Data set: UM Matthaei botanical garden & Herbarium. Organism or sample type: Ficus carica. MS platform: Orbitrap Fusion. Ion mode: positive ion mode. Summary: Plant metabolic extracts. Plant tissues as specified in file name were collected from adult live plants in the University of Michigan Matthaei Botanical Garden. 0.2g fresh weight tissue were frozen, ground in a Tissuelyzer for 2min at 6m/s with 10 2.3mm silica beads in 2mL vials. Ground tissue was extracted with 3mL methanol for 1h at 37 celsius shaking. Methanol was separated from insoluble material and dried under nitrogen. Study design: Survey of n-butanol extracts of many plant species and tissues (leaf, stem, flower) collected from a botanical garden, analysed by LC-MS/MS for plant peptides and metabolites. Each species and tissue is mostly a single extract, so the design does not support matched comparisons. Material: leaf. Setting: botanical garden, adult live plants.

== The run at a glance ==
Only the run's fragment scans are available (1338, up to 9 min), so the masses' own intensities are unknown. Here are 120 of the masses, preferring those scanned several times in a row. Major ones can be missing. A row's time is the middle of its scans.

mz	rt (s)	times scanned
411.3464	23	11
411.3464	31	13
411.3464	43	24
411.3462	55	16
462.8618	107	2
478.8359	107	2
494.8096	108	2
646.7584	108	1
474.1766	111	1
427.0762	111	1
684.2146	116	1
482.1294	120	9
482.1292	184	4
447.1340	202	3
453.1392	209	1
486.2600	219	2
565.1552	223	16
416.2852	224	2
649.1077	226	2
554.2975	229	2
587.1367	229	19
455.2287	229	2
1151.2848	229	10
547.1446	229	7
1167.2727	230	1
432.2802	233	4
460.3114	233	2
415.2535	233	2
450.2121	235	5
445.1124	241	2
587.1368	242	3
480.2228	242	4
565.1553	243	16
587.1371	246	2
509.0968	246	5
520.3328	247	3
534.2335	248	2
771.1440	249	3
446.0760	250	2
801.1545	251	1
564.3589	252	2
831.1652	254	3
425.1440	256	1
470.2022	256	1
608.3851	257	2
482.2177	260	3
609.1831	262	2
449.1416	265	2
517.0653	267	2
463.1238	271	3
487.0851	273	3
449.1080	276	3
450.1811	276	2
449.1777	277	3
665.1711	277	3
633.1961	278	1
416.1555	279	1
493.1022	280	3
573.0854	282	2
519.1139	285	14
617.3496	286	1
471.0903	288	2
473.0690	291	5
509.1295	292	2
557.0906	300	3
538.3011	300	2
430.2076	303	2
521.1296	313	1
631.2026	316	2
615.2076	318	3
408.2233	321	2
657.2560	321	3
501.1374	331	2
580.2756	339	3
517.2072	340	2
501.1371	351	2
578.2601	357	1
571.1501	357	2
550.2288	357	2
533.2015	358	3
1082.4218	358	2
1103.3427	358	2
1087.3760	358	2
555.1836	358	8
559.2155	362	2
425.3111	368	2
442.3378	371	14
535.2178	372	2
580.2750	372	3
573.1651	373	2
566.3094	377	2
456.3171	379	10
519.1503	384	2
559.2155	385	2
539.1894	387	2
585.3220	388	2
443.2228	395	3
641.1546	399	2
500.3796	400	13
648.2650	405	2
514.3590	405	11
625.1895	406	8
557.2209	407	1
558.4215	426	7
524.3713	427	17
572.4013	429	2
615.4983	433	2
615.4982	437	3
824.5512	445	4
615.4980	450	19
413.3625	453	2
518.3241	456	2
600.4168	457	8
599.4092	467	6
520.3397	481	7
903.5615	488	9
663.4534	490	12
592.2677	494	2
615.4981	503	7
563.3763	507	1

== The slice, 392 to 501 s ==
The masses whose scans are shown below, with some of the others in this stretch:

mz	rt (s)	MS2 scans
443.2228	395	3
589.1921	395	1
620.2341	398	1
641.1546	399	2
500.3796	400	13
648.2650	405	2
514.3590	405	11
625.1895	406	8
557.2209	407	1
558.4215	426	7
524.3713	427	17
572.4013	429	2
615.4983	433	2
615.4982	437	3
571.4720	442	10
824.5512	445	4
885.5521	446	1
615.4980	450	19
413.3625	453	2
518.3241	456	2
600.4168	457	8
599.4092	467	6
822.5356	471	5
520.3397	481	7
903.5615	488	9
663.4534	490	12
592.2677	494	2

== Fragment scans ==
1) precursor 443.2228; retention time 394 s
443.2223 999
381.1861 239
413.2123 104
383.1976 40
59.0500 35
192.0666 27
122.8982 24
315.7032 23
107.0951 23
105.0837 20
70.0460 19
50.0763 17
Tentative composition C16H32N6NaO7+. (p = 0.66).
Peak formulas, by exact mass: 59.0500: C3H7O+ | 192.0666: C10H10NO3+ | 381.1861: C14H26N6NaO5+ loss of C2H6O2 | 413.2123: C15H30N6NaO6+ loss of CH2O | 443.2223: C16H32N6NaO7+ (precursor)

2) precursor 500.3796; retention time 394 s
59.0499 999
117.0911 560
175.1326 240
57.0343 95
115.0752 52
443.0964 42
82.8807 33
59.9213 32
[M+NH4]+ of C24H50O9, probably PPG (8), CC(O)COC(C)COC(C)COC(C)COC(C)COC(C)COC(C)COC(C)CO. (p = 0.72). Likely class: Organooxygen compounds.
Candidates for C24H50O9 [M+NH4]+, with the chance of each: PPG (8), CC(O)COC(C)COC(C)COC(C)COC(C)COC(C)COC(C)COC(C)CO: 0.72 | CC(O)COC(C)COC(C)COC(C)COCC(C)OCC(C)OCC(C)OCC(C)O: 0.06 | none of these: 0.22
Peak formulas, by exact mass: 57.0343: C3H5O+ | 59.0499: C3H7O+ | 115.0752: C6H11O2+ | 117.0911: C6H13O2+ | 175.1326: C9H19O3+

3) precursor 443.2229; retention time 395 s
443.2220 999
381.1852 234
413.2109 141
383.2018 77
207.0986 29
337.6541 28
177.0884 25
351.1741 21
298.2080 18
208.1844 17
Tentative composition C16H32N6NaO7+.

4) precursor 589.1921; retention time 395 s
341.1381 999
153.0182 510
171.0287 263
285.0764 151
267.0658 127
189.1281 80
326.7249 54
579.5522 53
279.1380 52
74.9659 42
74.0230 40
Ion C29H33O13+, likely [M+H]+ of C29H32O13; structure open. (p = 0.86). Likely class: Flavonoids.
Peak formulas, by exact mass: 153.0182: C7H5O4+ | 171.0287: C7H7O5+ | 189.1281: C13H17O+ | 267.0658: C16H11O4+ | 279.1380: C19H19O2+ | 285.0764: C16H13O5+

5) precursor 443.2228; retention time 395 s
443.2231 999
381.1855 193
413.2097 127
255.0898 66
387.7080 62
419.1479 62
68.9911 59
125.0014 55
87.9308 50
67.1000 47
The ion is C16H32N6NaO7+. A better scan would help confirm this.

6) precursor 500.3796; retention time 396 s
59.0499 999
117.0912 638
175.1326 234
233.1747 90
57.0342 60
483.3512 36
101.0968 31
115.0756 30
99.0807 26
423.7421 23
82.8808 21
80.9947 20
[M+NH4]+ of C24H50O9, probably PPG (8), CC(O)COC(C)COC(C)COC(C)COC(C)COC(C)COC(C)COC(C)CO. (p = 0.72). Likely class: Organooxygen compounds.
Candidates for C24H50O9 [M+NH4]+, with the chance of each: PPG (8), CC(O)COC(C)COC(C)COC(C)COC(C)COC(C)COC(C)COC(C)CO: 0.72 | CC(O)COC(C)COC(C)COC(C)COCC(C)OCC(C)OCC(C)OCC(C)O: 0.06 | none of these: 0.22
Peak formulas, by exact mass: 57.0342: C3H5O+ | 59.0499: C3H7O+ | 117.0912: C6H13O2+ | 175.1326: C9H19O3+ | 233.1747: C12H25O4+

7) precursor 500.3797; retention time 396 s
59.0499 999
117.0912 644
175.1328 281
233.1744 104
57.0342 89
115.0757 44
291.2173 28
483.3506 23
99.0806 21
[M+NH4]+ of C24H50O9, probably PPG (8), CC(O)COC(C)COC(C)COC(C)COC(C)COC(C)COC(C)COC(C)CO. (p = 0.72). Likely class: Organooxygen compounds.
Candidates for C24H50O9 [M+NH4]+, with the chance of each: PPG (8), CC(O)COC(C)COC(C)COC(C)COC(C)COC(C)COC(C)COC(C)CO: 0.72 | CC(O)COC(C)COC(C)COC(C)COCC(C)OCC(C)OCC(C)OCC(C)O: 0.06 | none of these: 0.22
Peak formulas, by exact mass: 57.0342: C3H5O+ | 59.0499: C3H7O+ | 115.0757: C6H11O2+ | 117.0912: C6H13O2+ | 175.1328: C9H19O3+ | 233.1744: C12H25O4+

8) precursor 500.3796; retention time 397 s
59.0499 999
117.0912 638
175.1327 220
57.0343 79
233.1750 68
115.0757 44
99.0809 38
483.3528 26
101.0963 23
[M+NH4]+ of C24H50O9, probably PPG (8), CC(O)COC(C)COC(C)COC(C)COC(C)COC(C)COC(C)COC(C)CO. (p = 0.72). Likely class: Organooxygen compounds.
Candidates for C24H50O9 [M+NH4]+, with the chance of each: PPG (8), CC(O)COC(C)COC(C)COC(C)COC(C)COC(C)COC(C)COC(C)CO: 0.72 | CC(O)COC(C)COC(C)COC(C)COCC(C)OCC(C)OCC(C)OCC(C)O: 0.06 | none of these: 0.22
Peak formulas, by exact mass: 57.0343: C3H5O+ | 59.0499: C3H7O+ | 115.0757: C6H11O2+ | 117.0912: C6H13O2+ | 175.1327: C9H19O3+ | 233.1750: C12H25O4+

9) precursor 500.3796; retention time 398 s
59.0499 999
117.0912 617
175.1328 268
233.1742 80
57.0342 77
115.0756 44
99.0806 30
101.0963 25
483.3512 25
[M+NH4]+ of C24H50O9, probably PPG (8), CC(O)COC(C)COC(C)COC(C)COC(C)COC(C)COC(C)COC(C)CO. (p = 0.72). Likely class: Organooxygen compounds.
Candidates for C24H50O9 [M+NH4]+, with the chance of each: PPG (8), CC(O)COC(C)COC(C)COC(C)COC(C)COC(C)COC(C)COC(C)CO: 0.72 | CC(O)COC(C)COC(C)COC(C)COCC(C)OCC(C)OCC(C)OCC(C)O: 0.06 | none of these: 0.22
Peak formulas, by exact mass: 57.0342: C3H5O+ | 59.0499: C3H7O+ | 115.0756: C6H11O2+ | 117.0912: C6H13O2+ | 175.1328: C9H19O3+

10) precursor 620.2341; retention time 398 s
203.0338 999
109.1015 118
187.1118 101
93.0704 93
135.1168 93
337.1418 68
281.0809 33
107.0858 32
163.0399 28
By mass alone: 135.1168 C10H15+, 109.1015 C8H13+, 93.0704 C7H9+. No formula scored well. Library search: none.

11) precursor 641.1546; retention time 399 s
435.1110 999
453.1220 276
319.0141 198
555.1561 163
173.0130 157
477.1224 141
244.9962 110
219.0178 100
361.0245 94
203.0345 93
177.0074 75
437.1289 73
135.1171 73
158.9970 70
Neutral losses: C3H2O3 to 555.1561. By mass alone: 135.1171 C10H15+. No formula scored well. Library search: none.

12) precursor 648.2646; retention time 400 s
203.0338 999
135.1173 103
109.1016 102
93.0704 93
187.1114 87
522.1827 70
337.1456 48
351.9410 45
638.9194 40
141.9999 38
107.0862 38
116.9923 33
By mass alone: 135.1173 C10H15+, 109.1016 C8H13+, 93.0704 C7H9+. No formula scored well. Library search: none.

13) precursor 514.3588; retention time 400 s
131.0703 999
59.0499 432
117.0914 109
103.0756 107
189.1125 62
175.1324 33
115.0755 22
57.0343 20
Ion C24H52NO10+, likely [M+NH4]+ of C24H48O10; structure open. (p = 0.98).
Candidates for C24H48O10 [M+NH4]+, with the chance of each: CC(O)COC(C)COC(C)COC(C)COC(C)COC(C)COC(C)COC(C)C(=O)O (in silico): 0.16 | CC(O)COC(C)COC(C)COC(C)C(=O)OC(C)COC(C)COC(C)COC(C)CO: 0.08 | CC(O)COC(C)COC(C)COC(C)COC(C)COC(C)COC(C)COCCC(=O)O: 0.04 | none of these: 0.72
Peak formulas, by exact mass: 59.0499: C3H7O+ | 103.0756: C5H11O2+ | 117.0914: C6H13O2+ | 131.0703: C6H11O3+ | 189.1125: C9H17O4+

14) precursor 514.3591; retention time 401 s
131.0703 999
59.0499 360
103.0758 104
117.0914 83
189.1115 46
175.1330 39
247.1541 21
Ion C24H52NO10+, likely [M+NH4]+ of C24H48O10; structure open. (p = 0.98).
Candidates for C24H48O10 [M+NH4]+, with the chance of each: CC(O)COC(C)COC(C)COC(C)COC(C)COC(C)COC(C)COC(C)C(=O)O (in silico): 0.16 | CC(O)COC(C)COC(C)COC(C)C(=O)OC(C)COC(C)COC(C)COC(C)CO: 0.08 | CC(O)COC(C)COC(C)COC(C)COC(C)COC(C)COC(C)COCCC(=O)O: 0.04 | none of these: 0.72
Peak formulas, by exact mass: 59.0499: C3H7O+ | 103.0758: C5H11O2+ | 117.0914: C6H13O2+ | 131.0703: C6H11O3+

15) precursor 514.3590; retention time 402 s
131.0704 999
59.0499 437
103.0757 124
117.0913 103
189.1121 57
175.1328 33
Ion C24H52NO10+, likely [M+NH4]+ of C24H48O10; structure open. (p = 0.98).
Candidates for C24H48O10 [M+NH4]+, with the chance of each: CC(O)COC(C)COC(C)COC(C)COC(C)COC(C)COC(C)COC(C)C(=O)O (in silico): 0.16 | CC(O)COC(C)COC(C)COC(C)C(=O)OC(C)COC(C)COC(C)COC(C)CO: 0.08 | CC(O)COC(C)COC(C)COC(C)COC(C)COC(C)COC(C)COCCC(=O)O: 0.04 | none of these: 0.72
Peak formulas, by exact mass: 59.0499: C3H7O+ | 103.0757: C5H11O2+ | 117.0913: C6H13O2+ | 131.0704: C6H11O3+ | 189.1121: C9H17O4+

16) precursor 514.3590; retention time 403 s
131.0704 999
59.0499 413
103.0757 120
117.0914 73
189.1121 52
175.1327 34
Ion C24H52NO10+, likely [M+NH4]+ of C24H48O10; structure open. (p = 0.98).
Candidates for C24H48O10 [M+NH4]+, with the chance of each: CC(O)COC(C)COC(C)COC(C)COC(C)COC(C)COC(C)COC(C)C(=O)O (in silico): 0.16 | CC(O)COC(C)COC(C)COC(C)C(=O)OC(C)COC(C)COC(C)COC(C)CO: 0.08 | CC(O)COC(C)COC(C)COC(C)COC(C)COC(C)COC(C)COCCC(=O)O: 0.04 | none of these: 0.72
Peak formulas, by exact mass: 59.0499: C3H7O+ | 103.0757: C5H11O2+ | 117.0914: C6H13O2+ | 131.0704: C6H11O3+ | 189.1121: C9H17O4+

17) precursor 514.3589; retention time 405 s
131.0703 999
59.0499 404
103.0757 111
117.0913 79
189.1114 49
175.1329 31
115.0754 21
Ion C24H52NO10+, likely [M+NH4]+ of C24H48O10; structure open. (p = 0.98).
Candidates for C24H48O10 [M+NH4]+, with the chance of each: CC(O)COC(C)COC(C)COC(C)COC(C)COC(C)COC(C)COC(C)C(=O)O (in silico): 0.16 | CC(O)COC(C)COC(C)COC(C)C(=O)OC(C)COC(C)COC(C)COC(C)CO: 0.08 | CC(O)COC(C)COC(C)COC(C)COC(C)COC(C)COC(C)COCCC(=O)O: 0.04 | none of these: 0.72
Peak formulas, by exact mass: 59.0499: C3H7O+ | 103.0757: C5H11O2+ | 117.0913: C6H13O2+ | 131.0703: C6H11O3+

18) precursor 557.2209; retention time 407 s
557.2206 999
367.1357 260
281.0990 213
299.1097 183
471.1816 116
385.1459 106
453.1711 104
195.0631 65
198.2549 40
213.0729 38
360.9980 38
The ion is C24H38NaO13+.

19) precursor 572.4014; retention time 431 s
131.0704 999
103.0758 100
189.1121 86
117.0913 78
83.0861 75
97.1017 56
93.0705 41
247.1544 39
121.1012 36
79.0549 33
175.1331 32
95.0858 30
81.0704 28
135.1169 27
Ion C27H58NO11+, likely [M+NH4]+ of C27H54O11; structure open. (p = 0.95).
Candidates for C27H54O11 [M+NH4]+, with the chance of each: CC(O)COC(C)COC(C)COC(C)COC(C)COC(C)COC(C)COC(C)COC(C)C(=O)O (in silico): 0.12 | CC(O)COC(C)COC(C)COC(C)COC(C)COC(C)COC(C)COC(C)COCCC(=O)O: 0.05 | CC(O)COC(C)COC(C)COC(C)C(=O)OC(C)COC(C)COC(C)COC(C)COC(C)CO: 0.05 | none of these: 0.78
Peak formulas, by exact mass: 83.0861: C6H11+ | 93.0705: C7H9+ | 97.1017: C7H13+ | 103.0758: C5H11O2+ | 117.0913: C6H13O2+ | 131.0704: C6H11O3+ | 189.1121: C9H17O4+

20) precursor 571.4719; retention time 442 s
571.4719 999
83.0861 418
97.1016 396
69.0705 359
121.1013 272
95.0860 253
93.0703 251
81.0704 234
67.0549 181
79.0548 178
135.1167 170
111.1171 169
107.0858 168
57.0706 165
Tentative composition C37H63O4+.
Peak formulas, by exact mass: 57.0706: C4H9+ | 67.0549: C5H7+ | 69.0705: C5H9+ | 79.0548: C6H7+ | 81.0704: C6H9+ | 83.0861: C6H11+ | 93.0703: C7H9+ | 95.0860: C7H11+ | 97.1016: C7H13+ | 107.0858: C8H11+ | 111.1171: C8H15+ | 121.1013: C9H13+ | 135.1167: C10H15+ | 571.4719: C37H63O4+ (precursor)

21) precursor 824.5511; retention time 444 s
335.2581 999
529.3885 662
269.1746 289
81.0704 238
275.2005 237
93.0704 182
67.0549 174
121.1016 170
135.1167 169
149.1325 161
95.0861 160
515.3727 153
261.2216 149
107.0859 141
By mass alone: 149.1325 C11H17+, 135.1167 C10H15+, 121.1016 C9H13+, 107.0859 C8H11+, 95.0861 C7H11+, 93.0704 C7H9+, 81.0704 C6H9+. No formula scored well. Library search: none.

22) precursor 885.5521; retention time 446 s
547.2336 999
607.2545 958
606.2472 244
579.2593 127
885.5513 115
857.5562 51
Tentative composition C55H73N4O6+.

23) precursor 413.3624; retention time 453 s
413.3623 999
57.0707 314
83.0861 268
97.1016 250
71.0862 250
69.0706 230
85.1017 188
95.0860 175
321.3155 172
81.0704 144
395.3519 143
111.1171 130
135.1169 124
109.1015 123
The ion is C25H49O4+. (p = 1.00).
Peak formulas, by exact mass: 57.0707: C4H9+ | 69.0706: C5H9+ | 71.0862: C5H11+ | 81.0704: C6H9+ | 83.0861: C6H11+ | 85.1017: C6H13+ | 95.0860: C7H11+ | 97.1016: C7H13+ | 109.1015: C8H13+ | 111.1171: C8H15+ | 135.1169: C10H15+ | 321.3155: C22H41O+ loss of C3H8O3 | 395.3519: C25H47O3+ loss of H2O | 413.3623: C25H49O4+ (precursor)

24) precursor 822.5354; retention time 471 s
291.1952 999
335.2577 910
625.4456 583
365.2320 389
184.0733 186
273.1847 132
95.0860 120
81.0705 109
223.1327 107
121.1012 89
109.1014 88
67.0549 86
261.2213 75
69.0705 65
Ion C45H76NO12+, likely [M+NH4]+ of C45H72O12; structure open.

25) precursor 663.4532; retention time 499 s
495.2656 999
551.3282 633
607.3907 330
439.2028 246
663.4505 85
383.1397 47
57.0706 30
[M+H]+ of C42H63O4P, probably Tris(2,4-di-tert-butylphenyl)phosphate, CC(C)(C)c1ccc(OP(=O)(Oc2ccc(C(C)(C)C)cc2C(C)(C)C)Oc2ccc(C(C)(C)C)cc2C(C)(C)C)c(C(C)(C)C)c1.

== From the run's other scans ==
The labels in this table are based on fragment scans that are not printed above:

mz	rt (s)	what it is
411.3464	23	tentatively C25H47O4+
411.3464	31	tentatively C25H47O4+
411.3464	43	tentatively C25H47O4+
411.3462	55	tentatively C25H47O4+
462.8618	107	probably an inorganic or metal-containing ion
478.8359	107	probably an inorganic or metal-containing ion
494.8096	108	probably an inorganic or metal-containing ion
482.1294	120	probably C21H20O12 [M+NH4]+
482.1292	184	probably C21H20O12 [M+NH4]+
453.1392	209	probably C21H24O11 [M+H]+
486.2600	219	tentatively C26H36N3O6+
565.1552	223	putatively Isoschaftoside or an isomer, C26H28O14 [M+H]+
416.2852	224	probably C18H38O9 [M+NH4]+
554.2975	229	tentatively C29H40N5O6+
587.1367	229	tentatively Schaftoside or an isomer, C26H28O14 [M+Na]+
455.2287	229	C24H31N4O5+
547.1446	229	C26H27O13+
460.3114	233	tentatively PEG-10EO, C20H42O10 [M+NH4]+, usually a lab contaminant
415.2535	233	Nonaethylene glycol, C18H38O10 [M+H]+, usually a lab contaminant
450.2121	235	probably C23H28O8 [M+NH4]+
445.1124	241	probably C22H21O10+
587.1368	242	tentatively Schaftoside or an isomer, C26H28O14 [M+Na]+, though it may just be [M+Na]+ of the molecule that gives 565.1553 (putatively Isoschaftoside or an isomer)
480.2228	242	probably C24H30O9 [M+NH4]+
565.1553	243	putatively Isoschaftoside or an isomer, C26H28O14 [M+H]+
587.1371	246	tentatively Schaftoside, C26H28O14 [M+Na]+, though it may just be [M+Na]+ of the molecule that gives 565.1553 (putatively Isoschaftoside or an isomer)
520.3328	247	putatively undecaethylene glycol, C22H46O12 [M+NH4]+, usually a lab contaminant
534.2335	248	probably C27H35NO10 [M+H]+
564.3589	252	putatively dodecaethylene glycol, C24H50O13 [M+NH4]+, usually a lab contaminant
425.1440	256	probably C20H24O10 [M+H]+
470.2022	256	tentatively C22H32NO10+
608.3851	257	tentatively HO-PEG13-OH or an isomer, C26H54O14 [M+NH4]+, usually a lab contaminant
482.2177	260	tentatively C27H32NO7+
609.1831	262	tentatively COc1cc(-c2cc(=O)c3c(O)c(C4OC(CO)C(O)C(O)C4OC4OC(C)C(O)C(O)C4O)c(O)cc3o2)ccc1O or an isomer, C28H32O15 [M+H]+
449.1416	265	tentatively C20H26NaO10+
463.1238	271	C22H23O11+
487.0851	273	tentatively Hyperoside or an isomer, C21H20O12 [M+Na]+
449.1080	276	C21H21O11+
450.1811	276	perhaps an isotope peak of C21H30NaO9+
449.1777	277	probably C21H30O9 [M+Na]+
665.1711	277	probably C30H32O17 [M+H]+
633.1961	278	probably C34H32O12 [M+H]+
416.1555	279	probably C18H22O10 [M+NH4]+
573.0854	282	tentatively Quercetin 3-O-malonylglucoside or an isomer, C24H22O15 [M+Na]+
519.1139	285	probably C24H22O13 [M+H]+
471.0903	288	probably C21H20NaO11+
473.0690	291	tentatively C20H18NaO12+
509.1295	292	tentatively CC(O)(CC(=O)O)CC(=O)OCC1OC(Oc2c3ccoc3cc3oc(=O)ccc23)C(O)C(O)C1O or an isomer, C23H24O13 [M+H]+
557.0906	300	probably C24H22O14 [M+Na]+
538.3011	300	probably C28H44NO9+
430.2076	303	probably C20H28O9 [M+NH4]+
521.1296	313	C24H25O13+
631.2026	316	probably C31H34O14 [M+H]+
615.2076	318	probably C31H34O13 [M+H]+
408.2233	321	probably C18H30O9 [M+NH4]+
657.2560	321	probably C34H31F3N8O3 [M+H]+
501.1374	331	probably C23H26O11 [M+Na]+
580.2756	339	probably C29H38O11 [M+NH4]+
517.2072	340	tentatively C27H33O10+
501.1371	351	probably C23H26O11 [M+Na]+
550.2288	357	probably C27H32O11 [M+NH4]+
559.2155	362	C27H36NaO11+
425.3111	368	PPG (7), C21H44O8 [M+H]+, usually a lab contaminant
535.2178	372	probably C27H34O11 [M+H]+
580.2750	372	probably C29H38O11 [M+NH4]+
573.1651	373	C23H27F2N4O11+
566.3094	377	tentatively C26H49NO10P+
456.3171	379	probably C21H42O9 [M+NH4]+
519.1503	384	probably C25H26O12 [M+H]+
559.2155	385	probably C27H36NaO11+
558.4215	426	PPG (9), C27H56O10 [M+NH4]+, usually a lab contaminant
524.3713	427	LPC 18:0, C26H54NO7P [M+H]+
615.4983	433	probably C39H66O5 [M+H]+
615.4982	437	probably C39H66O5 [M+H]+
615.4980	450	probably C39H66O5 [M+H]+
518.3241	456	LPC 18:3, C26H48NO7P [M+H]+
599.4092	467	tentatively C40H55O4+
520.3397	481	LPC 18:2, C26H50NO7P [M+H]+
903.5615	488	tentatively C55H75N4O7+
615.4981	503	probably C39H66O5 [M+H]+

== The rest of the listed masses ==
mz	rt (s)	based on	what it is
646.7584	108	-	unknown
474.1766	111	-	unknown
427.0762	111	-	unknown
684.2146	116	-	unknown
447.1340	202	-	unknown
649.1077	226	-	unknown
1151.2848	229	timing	probably [2M+Na]+ of the molecule that gives 587.1367 (tentatively Schaftoside or an isomer)
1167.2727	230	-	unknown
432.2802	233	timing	probably [M+NH4]+ of the molecule that gives 415.2535 (Nonaethylene glycol), usually a lab contaminant
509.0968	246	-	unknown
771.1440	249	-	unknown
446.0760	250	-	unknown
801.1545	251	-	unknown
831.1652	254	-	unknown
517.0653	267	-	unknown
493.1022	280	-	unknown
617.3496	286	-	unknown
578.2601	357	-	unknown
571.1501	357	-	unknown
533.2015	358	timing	probably [M+H]+ of the molecule that gives 550.2288 (C27H32O11)
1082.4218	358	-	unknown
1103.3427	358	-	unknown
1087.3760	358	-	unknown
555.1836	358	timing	probably [M+Na]+ of the molecule that gives 550.2288 (C27H32O11)
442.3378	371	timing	probably [M+NH4]+ of the molecule that gives 425.3111 (PPG (7)), usually a lab contaminant
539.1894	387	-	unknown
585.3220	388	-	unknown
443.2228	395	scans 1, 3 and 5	tentatively C16H32N6NaO7+
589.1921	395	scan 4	probably C29H32O13 [M+H]+
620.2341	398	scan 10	unknown
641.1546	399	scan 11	unknown
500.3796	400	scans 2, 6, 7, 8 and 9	likely PPG (8), C24H50O9 [M+NH4]+, usually a lab contaminant
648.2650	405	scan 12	unknown
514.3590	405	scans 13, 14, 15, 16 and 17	probably C24H48O10 [M+NH4]+
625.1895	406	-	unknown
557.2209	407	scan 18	probably C24H38NaO13+
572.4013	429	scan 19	probably C27H54O11 [M+NH4]+
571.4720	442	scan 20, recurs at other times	tentatively C37H63O4+ (perhaps background, or a peak's tail)
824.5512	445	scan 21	unknown
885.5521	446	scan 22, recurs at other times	tentatively C55H73N4O6+ (perhaps background, or a peak's tail)
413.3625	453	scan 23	C25H49O4+
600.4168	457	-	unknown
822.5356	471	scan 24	probably C45H72O12 [M+NH4]+
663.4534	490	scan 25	likely Tris(2,4-di-tert-butylphenyl)phosphate, C42H63O4P [M+H]+, usually a lab contaminant
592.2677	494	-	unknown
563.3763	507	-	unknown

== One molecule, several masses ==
- At 229 s, 2 masses probably come from one molecule, tentatively Schaftoside or an isomer (C26H28O14): 587.1367 [M+Na]+ and 1151.2848 [2M+Na]+.
- At 233 s, 2 masses probably come from one molecule, Nonaethylene glycol (C18H38O10), usually a lab contaminant: 415.2535 [M+H]+ and 432.2802 [M+NH4]+.
- At 357 s, 3 masses probably come from one molecule, C27H32O11: 550.2288 [M+NH4]+, 533.2015 [M+H]+ and 555.1836 [M+Na]+.
- At 368 s, 2 masses probably come from one molecule, PPG (7) (C21H44O8), usually a lab contaminant: 425.3111 [M+H]+ and 442.3378 [M+NH4]+.